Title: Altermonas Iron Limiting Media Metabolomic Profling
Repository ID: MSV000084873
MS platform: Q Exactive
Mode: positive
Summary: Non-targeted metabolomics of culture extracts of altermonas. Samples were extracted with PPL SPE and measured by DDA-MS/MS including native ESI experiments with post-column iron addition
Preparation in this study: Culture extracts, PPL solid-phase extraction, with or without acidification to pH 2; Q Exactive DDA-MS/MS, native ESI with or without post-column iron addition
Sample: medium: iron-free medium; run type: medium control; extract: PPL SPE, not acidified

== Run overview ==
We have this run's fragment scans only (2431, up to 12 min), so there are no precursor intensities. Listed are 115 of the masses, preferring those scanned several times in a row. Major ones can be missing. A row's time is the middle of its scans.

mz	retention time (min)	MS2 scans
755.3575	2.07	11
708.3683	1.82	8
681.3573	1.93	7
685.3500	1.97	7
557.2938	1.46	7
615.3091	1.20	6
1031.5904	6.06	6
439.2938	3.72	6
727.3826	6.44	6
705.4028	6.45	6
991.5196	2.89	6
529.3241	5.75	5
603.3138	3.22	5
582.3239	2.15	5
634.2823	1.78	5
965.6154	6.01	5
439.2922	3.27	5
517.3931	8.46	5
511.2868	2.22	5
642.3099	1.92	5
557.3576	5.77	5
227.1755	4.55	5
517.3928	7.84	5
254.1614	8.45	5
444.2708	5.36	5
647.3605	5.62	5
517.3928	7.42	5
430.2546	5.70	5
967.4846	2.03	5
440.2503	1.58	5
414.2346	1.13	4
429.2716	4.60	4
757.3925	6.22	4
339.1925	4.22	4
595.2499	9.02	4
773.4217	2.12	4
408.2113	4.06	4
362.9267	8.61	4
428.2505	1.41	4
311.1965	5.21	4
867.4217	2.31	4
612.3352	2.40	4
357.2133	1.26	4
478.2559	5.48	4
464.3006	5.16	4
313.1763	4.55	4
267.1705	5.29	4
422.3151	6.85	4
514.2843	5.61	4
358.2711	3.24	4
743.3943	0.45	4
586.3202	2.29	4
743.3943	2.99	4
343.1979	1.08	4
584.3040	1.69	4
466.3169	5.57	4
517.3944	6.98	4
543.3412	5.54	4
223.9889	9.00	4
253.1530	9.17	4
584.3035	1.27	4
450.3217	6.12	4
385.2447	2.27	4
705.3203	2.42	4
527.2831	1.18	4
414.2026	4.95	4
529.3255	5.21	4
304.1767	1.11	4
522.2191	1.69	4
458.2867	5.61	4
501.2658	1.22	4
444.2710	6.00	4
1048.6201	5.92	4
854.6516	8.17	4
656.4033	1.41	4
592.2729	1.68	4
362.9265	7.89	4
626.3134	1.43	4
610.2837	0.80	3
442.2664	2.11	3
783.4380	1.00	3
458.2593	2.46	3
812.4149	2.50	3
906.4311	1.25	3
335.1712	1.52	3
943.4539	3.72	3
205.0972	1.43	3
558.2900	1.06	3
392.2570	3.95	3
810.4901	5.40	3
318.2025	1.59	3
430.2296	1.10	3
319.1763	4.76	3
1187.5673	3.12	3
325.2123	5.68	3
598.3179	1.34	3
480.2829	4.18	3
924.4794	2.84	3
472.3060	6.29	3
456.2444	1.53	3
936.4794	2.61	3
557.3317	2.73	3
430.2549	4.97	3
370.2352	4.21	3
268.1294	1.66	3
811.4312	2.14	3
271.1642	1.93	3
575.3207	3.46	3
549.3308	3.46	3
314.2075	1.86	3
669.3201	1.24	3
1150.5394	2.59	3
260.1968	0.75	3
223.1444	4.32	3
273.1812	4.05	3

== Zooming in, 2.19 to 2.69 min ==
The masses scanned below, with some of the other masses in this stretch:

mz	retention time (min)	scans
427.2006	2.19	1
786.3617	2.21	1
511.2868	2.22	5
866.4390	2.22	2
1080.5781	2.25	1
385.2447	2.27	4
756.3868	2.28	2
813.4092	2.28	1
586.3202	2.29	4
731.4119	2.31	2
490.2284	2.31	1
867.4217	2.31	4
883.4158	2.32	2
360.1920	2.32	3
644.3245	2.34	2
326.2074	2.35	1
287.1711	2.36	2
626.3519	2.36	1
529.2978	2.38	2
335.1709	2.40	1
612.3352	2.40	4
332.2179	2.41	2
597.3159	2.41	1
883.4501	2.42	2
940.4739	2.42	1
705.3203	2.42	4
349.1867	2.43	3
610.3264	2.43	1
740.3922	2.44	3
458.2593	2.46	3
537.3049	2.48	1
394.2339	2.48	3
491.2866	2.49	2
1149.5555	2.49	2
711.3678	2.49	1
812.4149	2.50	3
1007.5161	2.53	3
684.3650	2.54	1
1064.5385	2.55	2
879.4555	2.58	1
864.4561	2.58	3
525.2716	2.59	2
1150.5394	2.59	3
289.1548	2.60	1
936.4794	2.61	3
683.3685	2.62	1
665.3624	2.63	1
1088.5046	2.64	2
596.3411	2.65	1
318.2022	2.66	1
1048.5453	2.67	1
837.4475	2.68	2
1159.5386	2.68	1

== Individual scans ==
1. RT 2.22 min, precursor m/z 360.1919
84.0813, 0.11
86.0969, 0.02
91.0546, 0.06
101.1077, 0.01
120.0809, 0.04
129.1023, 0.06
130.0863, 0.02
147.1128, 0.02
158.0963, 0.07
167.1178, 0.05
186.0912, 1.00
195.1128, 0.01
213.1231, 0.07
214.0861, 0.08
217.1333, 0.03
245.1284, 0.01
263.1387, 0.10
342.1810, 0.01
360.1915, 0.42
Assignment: Tentative composition C19H26N3O4+.
Fragment ions:
- 84.0813: C5H10N+
- 91.0546: C7H7+
- 120.0809: C8H10N+
- 129.1023: C6H13N2O+
- 158.0963: C11H12N+
- 167.1178: C9H15N2O+
- 186.0912: C12H12NO+
- 213.1231: C10H17N2O3+
- 214.0861: C13H12NO2+
- 263.1387: C14H19N2O3+ loss of C5H7NO
- 360.1915: precursor

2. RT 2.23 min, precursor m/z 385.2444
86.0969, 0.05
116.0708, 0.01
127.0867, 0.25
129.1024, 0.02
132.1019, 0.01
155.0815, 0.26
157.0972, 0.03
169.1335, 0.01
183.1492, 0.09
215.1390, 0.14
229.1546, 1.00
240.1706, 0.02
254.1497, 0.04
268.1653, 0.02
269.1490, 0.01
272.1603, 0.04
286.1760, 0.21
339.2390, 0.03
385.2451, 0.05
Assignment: C18H33N4O5+; most likely C18H32N4O5 as [M+H]+. No structure assigned. Class: Polypeptides.
Possible structures for C18H32N4O5 [M+H]+ (probability):
- CCC(C)C(NC(=O)C1CCCN1C(=O)CNC(=O)C(N)C(C)C)C(=O)O (in silico): 12%
- CC(C)CC(NC(=O)C1CCCN1C(=O)CNC(=O)C(N)C(C)C)C(=O)O (in silico): 7%
- none of these: 81%
Fragment ions:
- 86.0969: C5H12N+
- 127.0867: C6H11N2O+
- 155.0815: C7H11N2O2+
- 183.1492: C10H19N2O+
- 215.1390: C10H19N2O3+
- 229.1546: C11H21N2O3+
- 272.1603: C12H22N3O4+
- 286.1760: C13H24N3O4+ loss of C5H9NO
- 385.2451: precursor

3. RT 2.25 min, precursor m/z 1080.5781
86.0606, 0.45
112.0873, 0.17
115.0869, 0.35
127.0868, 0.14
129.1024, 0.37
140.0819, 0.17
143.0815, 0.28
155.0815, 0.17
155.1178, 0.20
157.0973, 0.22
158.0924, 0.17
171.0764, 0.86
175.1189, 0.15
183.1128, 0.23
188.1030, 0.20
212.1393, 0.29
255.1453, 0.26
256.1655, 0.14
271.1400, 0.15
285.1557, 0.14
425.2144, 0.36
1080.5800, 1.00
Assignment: Fragments with one fitting formula: 171.0764 C7H11N2O3+, 158.0924 C6H12N3O2+, 157.0973 C7H13N2O2+, 155.0815 C7H11N2O2+, 143.0815 C6H11N2O2+, 140.0819 C6H10N3O+, 129.1024 C6H13N2O+, 127.0868 C6H11N2O+, 115.0869 C5H11N2O+, 86.0606 C4H8NO+. No confident formula. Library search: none.

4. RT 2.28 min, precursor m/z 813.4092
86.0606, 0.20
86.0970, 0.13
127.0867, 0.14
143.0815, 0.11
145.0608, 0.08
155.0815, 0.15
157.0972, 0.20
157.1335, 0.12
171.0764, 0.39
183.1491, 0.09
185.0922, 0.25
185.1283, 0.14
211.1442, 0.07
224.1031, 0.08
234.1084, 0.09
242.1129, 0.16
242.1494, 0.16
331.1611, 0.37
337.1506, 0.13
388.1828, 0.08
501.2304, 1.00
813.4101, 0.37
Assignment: Fragments with one fitting formula: 171.0764 C7H11N2O3+, 157.1335 C8H17N2O+, 157.0972 C7H13N2O2+, 155.0815 C7H11N2O2+, 145.0608 C5H9N2O3+, 143.0815 C6H11N2O2+, 127.0867 C6H11N2O+, 86.0970 C5H12N+, 86.0606 C4H8NO+. No confident formula. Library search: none.

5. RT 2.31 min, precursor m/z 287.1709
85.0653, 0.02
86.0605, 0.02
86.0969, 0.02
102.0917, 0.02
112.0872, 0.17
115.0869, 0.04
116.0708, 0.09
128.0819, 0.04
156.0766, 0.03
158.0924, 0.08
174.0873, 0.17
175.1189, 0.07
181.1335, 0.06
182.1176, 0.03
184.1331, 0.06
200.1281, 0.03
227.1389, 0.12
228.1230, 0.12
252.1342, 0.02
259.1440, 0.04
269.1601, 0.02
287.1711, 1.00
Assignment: C12H23N4O4+; most likely C12H22N4O4 as [M+H]+. No structure assigned. Class: Carboxylic acids and derivatives.
Fragment ions:
- 85.0653: C5H9O+
- 86.0605: C4H8NO+
- 86.0969: C5H12N+
- 102.0917: C5H12NO+
- 112.0872: C5H10N3+
- 115.0869: C5H11N2O+
- 116.0708: C5H10NO2+
- 128.0819: C5H10N3O+
- 156.0766: C6H10N3O2+
- 158.0924: C6H12N3O2+
- 174.0873: C6H12N3O3+
- 175.1189: C6H15N4O2+
- 181.1335: C10H17N2O+
- 182.1176: C10H16NO2+
- 184.1331: C10H18NO2+
- 200.1281: C10H18NO3+ loss of C2H5N3O
- 227.1389: C11H19N2O3+ loss of CH4N2O
- 228.1230: C11H18NO4+ loss of CH5N3
- 252.1342: C12H18N3O3+ loss of H2O + NH3
- 269.1601: C12H21N4O3+ loss of H2O
- 287.1711: precursor

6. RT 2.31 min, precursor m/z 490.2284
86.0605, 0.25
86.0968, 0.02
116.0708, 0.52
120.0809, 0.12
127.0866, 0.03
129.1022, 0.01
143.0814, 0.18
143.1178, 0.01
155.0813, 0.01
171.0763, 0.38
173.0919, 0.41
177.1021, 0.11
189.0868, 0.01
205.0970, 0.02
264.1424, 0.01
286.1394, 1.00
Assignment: C23H32N5O7+; most likely C23H31N5O7 as [M+H]+. No structure assigned.
Possible structures for C23H31N5O7 [M+H]+ (probability):
- Gly-Phe-Hyp-Gly-Pro, NCC(=O)NC(Cc1ccccc1)C(=O)N1CC(O)CC1C(=O)NCC(=O)N1CCCC1C(=O)O: 49%
- NCC(=O)N1CCCC1C(=O)N1CC(O)CC1C(=O)NCC(=O)NC(Cc1ccccc1)C(=O)O (in silico): 6%
- none of these: 45%
Fragment ions:
- 86.0605: C4H8NO+
- 116.0708: C5H10NO2+
- 120.0809: C8H10N+
- 143.0814: C6H11N2O2+
- 171.0763: C7H11N2O3+
- 173.0919: C7H13N2O3+
- 177.1021: C10H13N2O+
- 286.1394: C12H20N3O5+

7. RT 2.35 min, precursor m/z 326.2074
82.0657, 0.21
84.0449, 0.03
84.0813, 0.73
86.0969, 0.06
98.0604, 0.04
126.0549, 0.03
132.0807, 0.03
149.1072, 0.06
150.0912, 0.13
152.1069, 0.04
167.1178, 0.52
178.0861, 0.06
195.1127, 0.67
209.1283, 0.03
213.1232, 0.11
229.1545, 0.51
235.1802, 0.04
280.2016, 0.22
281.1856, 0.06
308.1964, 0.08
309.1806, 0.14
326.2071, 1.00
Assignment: C16H28N3O4+; most likely C16H27N3O4 as [M+H]+. No structure assigned.
Fragment ions:
- 82.0657: C5H8N+
- 84.0449: C4H6NO+
- 84.0813: C5H10N+
- 86.0969: C5H12N+
- 98.0604: C5H8NO+
- 126.0549: C6H8NO2+
- 132.0807: C9H10N+
- 149.1072: C9H13N2+
- 150.0912: C9H12NO+
- 152.1069: C9H14NO+
- 167.1178: C9H15N2O+
- 178.0861: C10H12NO2+
- 195.1127: C10H15N2O2+
- 209.1283: C11H17N2O2+
- 213.1232: C10H17N2O3+
- 229.1545: C11H21N2O3+ loss of C5H7NO
- 235.1802: C14H23N2O+ loss of C2H5NO3
- 280.2016: C15H26N3O2+ loss of CH2O2
- 281.1856: C15H25N2O3+ loss of CH3NO
- 308.1964: C16H26N3O3+ loss of H2O
- 309.1806: C16H25N2O4+ loss of NH3
- 326.2071: precursor

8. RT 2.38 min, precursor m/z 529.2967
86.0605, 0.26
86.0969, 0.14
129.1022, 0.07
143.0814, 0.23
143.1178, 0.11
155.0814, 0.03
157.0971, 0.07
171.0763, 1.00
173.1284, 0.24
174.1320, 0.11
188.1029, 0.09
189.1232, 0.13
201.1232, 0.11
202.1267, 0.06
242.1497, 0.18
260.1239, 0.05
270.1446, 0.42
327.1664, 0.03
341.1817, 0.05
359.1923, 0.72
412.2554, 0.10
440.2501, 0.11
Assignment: C23H41N6O8+; most likely C23H40N6O8 as [M+H]+. No structure assigned. Class: Carboxylic acids and derivatives.
Fragment ions:
- 86.0605: C4H8NO+
- 86.0969: C5H12N+
- 129.1022: C6H13N2O+
- 143.0814: C6H11N2O2+
- 143.1178: C7H15N2O+
- 157.0971: C7H13N2O2+
- 171.0763: C7H11N2O3+
- 173.1284: C8H17N2O2+
- 188.1029: C7H14N3O3+
- 189.1232: C8H17N2O3+
- 201.1232: C9H17N2O3+
- 242.1497: C11H20N3O3+
- 260.1239: C10H18N3O5+
- 270.1446: C12H20N3O4+
- 341.1817: C15H25N4O5+
- 359.1923: C15H27N4O6+
- 412.2554: C19H34N5O5+
- 440.2501: C20H34N5O6+ loss of C3H7NO2

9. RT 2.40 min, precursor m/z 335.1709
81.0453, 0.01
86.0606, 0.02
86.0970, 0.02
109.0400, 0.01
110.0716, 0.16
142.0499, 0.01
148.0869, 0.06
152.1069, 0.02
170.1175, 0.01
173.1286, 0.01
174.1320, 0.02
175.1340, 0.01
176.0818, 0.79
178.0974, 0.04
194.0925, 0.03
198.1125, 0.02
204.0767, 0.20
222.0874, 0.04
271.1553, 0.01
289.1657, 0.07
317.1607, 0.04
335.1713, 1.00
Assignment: Composition C16H23N4O4+; not identified further. Class: Carboxylic acids and derivatives.
Fragment ions:
- 110.0716: C5H8N3+
- 148.0869: C8H10N3+
- 176.0818: C9H10N3O+
- 178.0974: C9H12N3O+
- 194.0925: C9H12N3O2+
- 204.0767: C10H10N3O2+
- 222.0874: C10H12N3O3+
- 289.1657: C15H21N4O2+ loss of CH2O2
- 317.1607: C16H21N4O3+ loss of H2O
- 335.1713: precursor

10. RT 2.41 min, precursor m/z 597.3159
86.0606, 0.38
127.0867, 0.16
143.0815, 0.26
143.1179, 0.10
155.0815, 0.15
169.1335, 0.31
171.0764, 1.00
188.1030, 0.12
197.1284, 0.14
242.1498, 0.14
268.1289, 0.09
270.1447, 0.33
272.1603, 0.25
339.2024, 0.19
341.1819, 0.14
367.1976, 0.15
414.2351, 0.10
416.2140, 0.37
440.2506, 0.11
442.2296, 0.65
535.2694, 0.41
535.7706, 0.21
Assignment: Fragments with one fitting formula: 171.0764 C7H11N2O3+, 155.0815 C7H11N2O2+, 143.1179 C7H15N2O+, 143.0815 C6H11N2O2+, 127.0867 C6H11N2O+, 86.0606 C4H8NO+. No confident formula. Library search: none.

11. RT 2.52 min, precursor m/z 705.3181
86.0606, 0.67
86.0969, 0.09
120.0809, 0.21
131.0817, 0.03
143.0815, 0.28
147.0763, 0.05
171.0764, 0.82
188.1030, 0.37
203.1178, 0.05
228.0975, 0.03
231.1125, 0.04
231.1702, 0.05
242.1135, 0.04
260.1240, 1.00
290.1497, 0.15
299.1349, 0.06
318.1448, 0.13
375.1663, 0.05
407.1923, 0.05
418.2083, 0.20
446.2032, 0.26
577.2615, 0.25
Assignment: C31H45N8O11+; most likely C31H44N8O11 as [M+H]+. No structure assigned.
Fragment ions:
- 86.0606: C4H8NO+
- 86.0969: C5H12N+
- 120.0809: C8H10N+
- 143.0815: C6H11N2O2+
- 147.0763: C5H11N2O3+
- 171.0764: C7H11N2O3+
- 188.1030: C7H14N3O3+
- 203.1178: C12H15N2O+
- 231.1702: C11H23N2O3+
- 242.1135: C10H16N3O4+
- 260.1240: C10H18N3O5+
- 290.1497: C15H20N3O3+
- 318.1448: C16H20N3O4+
- 577.2615: C26H37N6O9+

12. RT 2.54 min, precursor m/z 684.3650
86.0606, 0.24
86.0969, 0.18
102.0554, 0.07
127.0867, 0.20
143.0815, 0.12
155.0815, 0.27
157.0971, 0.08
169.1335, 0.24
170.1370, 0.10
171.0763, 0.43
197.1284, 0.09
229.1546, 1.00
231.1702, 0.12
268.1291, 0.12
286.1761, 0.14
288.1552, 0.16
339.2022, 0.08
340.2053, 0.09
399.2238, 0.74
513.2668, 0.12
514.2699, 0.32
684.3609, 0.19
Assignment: Fragments with one fitting formula: 171.0763 C7H11N2O3+, 157.0971 C7H13N2O2+, 155.0815 C7H11N2O2+, 143.0815 C6H11N2O2+, 127.0867 C6H11N2O+, 102.0554 C4H8NO2+, 86.0969 C5H12N+, 86.0606 C4H8NO+. Often a marker: 86.0969 (leucine or isoleucine immonium); isomers are possible. No confident formula. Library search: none.

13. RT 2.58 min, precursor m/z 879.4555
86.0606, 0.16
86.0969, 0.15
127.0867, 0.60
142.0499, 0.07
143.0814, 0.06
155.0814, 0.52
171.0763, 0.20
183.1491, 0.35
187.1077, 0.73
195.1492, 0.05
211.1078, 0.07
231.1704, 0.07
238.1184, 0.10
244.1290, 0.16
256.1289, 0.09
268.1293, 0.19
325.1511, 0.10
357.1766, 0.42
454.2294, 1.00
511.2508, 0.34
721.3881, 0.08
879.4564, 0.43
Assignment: Tentative composition C39H63N10O13+.
Fragment ions:
- 86.0606: C4H8NO+
- 86.0969: C5H12N+
- 127.0867: C6H11N2O+
- 142.0499: C6H8NO3+
- 143.0814: C6H11N2O2+
- 155.0814: C7H11N2O2+
- 171.0763: C7H11N2O3+
- 183.1491: C10H19N2O+
- 187.1077: C8H15N2O3+
- 195.1492: C11H19N2O+
- 211.1078: C10H15N2O3+
- 231.1704: C11H23N2O3+
- 238.1184: C11H16N3O3+
- 244.1290: C10H18N3O4+
- 256.1289: C11H18N3O4+
- 268.1293: C12H18N3O4+
- 879.4564: precursor

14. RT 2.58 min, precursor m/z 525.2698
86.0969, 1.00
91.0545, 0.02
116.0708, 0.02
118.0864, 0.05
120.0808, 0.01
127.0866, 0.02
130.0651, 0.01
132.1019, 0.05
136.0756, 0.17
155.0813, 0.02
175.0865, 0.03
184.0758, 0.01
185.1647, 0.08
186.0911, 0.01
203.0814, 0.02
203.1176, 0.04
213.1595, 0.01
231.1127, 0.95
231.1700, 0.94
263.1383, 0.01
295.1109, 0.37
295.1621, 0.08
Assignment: Fragments with one fitting formula: 136.0756 C8H10NO+, 132.1019 C6H14NO2+, 86.0969 C5H12N+. Often a marker: 136.0756 (tyrosine immonium); isomers are possible. No confident formula. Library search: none.

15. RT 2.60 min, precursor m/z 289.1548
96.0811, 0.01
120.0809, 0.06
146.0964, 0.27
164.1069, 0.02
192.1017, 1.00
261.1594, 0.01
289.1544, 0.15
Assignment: Level 4: C16H20N2O3 | [M+H]+.
Fragment ions:
- 120.0809: C8H10N+
- 146.0964: C10H12N+
- 192.1017: C11H14NO2+ loss of C5H7NO
- 289.1544: precursor

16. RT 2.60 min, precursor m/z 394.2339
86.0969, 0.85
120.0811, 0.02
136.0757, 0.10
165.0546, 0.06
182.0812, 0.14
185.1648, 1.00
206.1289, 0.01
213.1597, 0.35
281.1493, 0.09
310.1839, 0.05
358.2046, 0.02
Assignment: Tentatively Leu-Val-Tyr, CC(C)CC(N)C(=O)NC(C(=O)NC(Cc1ccc(O)cc1)C(=O)O)C(C)C or a related isomer (C20H31N3O5, [M+H]+). Class: Polypeptides.
Possible structures for C20H31N3O5 [M+H]+ (probability):
- Leu-Val-Tyr, CC(C)CC(N)C(=O)NC(C(=O)NC(Cc1ccc(O)cc1)C(=O)O)C(C)C: 41%
- Ile-Val-Tyr, CCC(C)C(N)C(=O)NC(C(=O)NC(Cc1ccc(O)cc1)C(=O)O)C(C)C: 12%
- none of these: 47%
Fragment ions:
- 86.0969: C5H12N+
- 136.0757: C8H10NO+
- 165.0546: C9H9O3+
- 182.0812: C9H12NO3+
- 185.1648: C10H21N2O+
- 213.1597: C11H21N2O2+
- 281.1493: C14H21N2O4+

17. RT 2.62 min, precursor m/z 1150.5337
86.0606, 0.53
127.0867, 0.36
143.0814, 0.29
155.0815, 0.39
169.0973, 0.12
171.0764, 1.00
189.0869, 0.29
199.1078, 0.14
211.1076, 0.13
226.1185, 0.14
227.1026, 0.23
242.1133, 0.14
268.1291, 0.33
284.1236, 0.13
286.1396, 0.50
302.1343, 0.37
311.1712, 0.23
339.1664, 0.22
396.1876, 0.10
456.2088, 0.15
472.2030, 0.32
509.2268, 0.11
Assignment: Fragments with one fitting formula: 171.0764 C7H11N2O3+, 169.0973 C8H13N2O2+, 155.0815 C7H11N2O2+, 143.0814 C6H11N2O2+, 127.0867 C6H11N2O+, 86.0606 C4H8NO+. No confident formula. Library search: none.

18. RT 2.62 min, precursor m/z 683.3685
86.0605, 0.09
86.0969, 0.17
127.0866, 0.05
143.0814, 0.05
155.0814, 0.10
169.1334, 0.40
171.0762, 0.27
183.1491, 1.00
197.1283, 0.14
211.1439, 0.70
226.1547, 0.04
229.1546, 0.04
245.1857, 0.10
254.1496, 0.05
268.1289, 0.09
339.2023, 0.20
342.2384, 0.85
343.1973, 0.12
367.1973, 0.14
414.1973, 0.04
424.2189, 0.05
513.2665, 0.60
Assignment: Tentative composition C30H51N8O10+. A better scan would help confirm this.
Possible structures for C30H50N8O10 [M+H]+ (probability):
- CC(C)C(N)C(=O)NCC(=O)N1CCCC1C(=O)NC(C(=O)NCC(=O)N1CCCC1C(=O)NC(C(=O)NCC(=O)O)C(C)C)C(C)O (in silico): 11%
- none of these: 89%
Fragment ions:
- 86.0605: C4H8NO+
- 86.0969: C5H12N+
- 127.0866: C6H11N2O+
- 143.0814: C6H11N2O2+
- 155.0814: C7H11N2O2+
- 169.1334: C9H17N2O+
- 171.0762: C7H11N2O3+
- 183.1491: C10H19N2O+
- 197.1283: C10H17N2O2+
- 211.1439: C11H19N2O2+
- 229.1546: C11H21N2O3+
- 245.1857: C12H25N2O3+
- 254.1496: C12H20N3O3+
- 268.1289: C12H18N3O4+
- 342.2384: C17H32N3O4+
- 513.2665: C22H37N6O8+

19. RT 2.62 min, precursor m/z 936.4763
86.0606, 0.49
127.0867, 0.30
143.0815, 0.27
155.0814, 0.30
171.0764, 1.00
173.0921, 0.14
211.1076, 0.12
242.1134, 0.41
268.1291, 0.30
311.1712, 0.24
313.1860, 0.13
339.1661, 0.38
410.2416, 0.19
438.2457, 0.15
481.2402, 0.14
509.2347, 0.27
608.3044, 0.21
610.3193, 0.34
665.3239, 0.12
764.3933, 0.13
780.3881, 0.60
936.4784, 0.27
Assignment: Fragments with one fitting formula: 173.0921 C7H13N2O3+, 171.0764 C7H11N2O3+, 143.0815 C6H11N2O2+, 127.0867 C6H11N2O+, 86.0606 C4H8NO+. No confident formula. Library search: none.

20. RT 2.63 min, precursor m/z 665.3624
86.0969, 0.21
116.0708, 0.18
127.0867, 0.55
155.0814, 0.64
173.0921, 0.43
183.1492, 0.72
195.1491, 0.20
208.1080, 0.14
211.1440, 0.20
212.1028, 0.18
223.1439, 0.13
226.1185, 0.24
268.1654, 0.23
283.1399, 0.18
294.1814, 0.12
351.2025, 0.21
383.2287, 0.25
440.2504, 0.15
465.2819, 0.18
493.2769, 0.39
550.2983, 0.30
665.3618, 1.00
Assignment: C30H49N8O9+; most likely C30H48N8O9 as [M+H]+. No structure assigned.
Fragment ions:
- 86.0969: C5H12N+
- 116.0708: C5H10NO2+
- 127.0867: C6H11N2O+
- 155.0814: C7H11N2O2+
- 173.0921: C7H13N2O3+
- 183.1492: C10H19N2O+
- 195.1491: C11H19N2O+
- 208.1080: C10H14N3O2+
- 211.1440: C11H19N2O2+
- 212.1028: C9H14N3O3+
- 223.1439: C12H19N2O2+
- 226.1185: C10H16N3O3+
- 268.1654: C13H22N3O3+
- 294.1814: C15H24N3O3+
- 440.2504: C20H34N5O6+
- 493.2769: C23H37N6O6+
- 550.2983: C25H40N7O7+
- 665.3618: precursor

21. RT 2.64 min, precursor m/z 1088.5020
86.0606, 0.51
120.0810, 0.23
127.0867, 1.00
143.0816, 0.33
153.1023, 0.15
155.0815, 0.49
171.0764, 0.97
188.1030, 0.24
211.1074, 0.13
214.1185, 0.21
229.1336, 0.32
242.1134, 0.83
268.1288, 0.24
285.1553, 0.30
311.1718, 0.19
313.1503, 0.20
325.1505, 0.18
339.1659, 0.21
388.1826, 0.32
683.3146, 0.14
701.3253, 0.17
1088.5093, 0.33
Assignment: Fragments with one fitting formula: 171.0764 C7H11N2O3+, 155.0815 C7H11N2O2+, 153.1023 C8H13N2O+, 143.0816 C6H11N2O2+, 127.0867 C6H11N2O+, 120.0810 C8H10N+, 86.0606 C4H8NO+. Often a marker: 120.0810 (phenylalanine immonium); isomers are possible. No confident formula. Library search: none.

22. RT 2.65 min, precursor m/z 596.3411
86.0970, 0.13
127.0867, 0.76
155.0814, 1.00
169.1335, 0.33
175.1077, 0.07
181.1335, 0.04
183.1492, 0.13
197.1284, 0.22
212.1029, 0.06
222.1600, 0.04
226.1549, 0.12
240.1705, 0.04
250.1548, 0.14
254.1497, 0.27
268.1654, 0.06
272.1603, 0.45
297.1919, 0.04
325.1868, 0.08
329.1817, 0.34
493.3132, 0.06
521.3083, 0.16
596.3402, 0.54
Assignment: C27H46N7O8+; most likely C27H45N7O8 as [M+H]+. No structure assigned.
Fragment ions:
- 86.0970: C5H12N+
- 127.0867: C6H11N2O+
- 155.0814: C7H11N2O2+
- 169.1335: C9H17N2O+
- 175.1077: C7H15N2O3+
- 183.1492: C10H19N2O+
- 197.1284: C10H17N2O2+
- 212.1029: C9H14N3O3+
- 222.1600: C12H20N3O+
- 226.1549: C11H20N3O2+
- 250.1548: C13H20N3O2+
- 254.1497: C12H20N3O3+
- 268.1654: C13H22N3O3+
- 272.1603: C12H22N3O4+
- 329.1817: C14H25N4O5+
- 493.3132: C24H41N6O5+
- 521.3083: C25H41N6O6+ loss of C2H5NO2
- 596.3402: precursor

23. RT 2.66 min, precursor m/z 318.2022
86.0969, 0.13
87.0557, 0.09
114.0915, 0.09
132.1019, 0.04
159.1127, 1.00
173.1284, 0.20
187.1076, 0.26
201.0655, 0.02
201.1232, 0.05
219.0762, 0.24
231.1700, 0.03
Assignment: C14H28N3O5+; most likely C14H27N3O5 as [M+H]+. No structure assigned. Class: Carboxylic acids and derivatives.
Possible structures for C14H27N3O5 [M+H]+ (probability):
- Ser-Val-Leu, CC(C)CC(NC(=O)C(NC(=O)C(N)CO)C(C)C)C(=O)O: 25%
- Ser-Val-Ile, CCC(C)C(NC(=O)C(NC(=O)C(N)CO)C(C)C)C(=O)O: 12%
- none of these: 63%
Fragment ions:
- 86.0969: C5H12N+
- 87.0557: C3H7N2O+
- 114.0915: C6H12NO+
- 132.1019: C6H14NO2+
- 159.1127: C7H15N2O2+
- 173.1284: C8H17N2O2+
- 187.1076: C8H15N2O3+
- 201.1232: C9H17N2O3+

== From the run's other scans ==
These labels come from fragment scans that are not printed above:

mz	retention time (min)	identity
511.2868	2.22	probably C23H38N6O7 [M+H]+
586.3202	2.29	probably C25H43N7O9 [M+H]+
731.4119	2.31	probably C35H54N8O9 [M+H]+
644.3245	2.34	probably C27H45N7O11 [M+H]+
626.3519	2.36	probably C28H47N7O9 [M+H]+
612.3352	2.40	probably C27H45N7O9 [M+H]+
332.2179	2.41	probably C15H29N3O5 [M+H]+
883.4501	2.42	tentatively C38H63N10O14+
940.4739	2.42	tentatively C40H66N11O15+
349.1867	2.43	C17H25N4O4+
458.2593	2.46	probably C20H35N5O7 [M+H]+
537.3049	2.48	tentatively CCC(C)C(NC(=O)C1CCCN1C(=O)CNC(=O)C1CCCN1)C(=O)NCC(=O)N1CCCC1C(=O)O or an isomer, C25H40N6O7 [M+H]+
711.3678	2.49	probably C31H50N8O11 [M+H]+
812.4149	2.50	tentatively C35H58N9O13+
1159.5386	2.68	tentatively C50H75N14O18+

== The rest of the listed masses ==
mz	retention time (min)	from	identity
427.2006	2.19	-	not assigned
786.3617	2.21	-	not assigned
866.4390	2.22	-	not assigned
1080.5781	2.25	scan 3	not assigned
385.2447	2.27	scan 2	probably C18H32N4O5 [M+H]+
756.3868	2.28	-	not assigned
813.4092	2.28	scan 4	not assigned
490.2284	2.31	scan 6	probably C23H31N5O7 [M+H]+
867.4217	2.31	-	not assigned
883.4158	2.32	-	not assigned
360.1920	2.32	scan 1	tentatively C19H26N3O4+
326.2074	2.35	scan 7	probably C16H27N3O4 [M+H]+
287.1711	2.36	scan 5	probably C12H22N4O4 [M+H]+
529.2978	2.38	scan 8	probably C23H40N6O8 [M+H]+
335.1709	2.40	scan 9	C16H23N4O4+
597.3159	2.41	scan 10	not assigned
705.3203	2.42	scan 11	probably C31H44N8O11 [M+H]+
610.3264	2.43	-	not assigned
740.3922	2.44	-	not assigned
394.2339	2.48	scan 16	tentatively Leu-Val-Tyr or an isomer, C20H31N3O5 [M+H]+
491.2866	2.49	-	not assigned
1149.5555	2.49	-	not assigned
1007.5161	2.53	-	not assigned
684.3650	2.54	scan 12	not assigned
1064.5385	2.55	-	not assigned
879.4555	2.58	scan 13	tentatively C39H63N10O13+
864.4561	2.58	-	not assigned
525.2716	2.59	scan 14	not assigned
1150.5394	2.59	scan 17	not assigned
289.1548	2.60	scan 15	probably C16H20N2O3 [M+H]+
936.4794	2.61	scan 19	not assigned
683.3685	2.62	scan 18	tentatively C30H51N8O10+
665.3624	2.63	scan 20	probably C30H48N8O9 [M+H]+
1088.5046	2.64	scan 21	not assigned
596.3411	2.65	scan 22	probably C27H45N7O8 [M+H]+
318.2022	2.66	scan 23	probably C14H27N3O5 [M+H]+
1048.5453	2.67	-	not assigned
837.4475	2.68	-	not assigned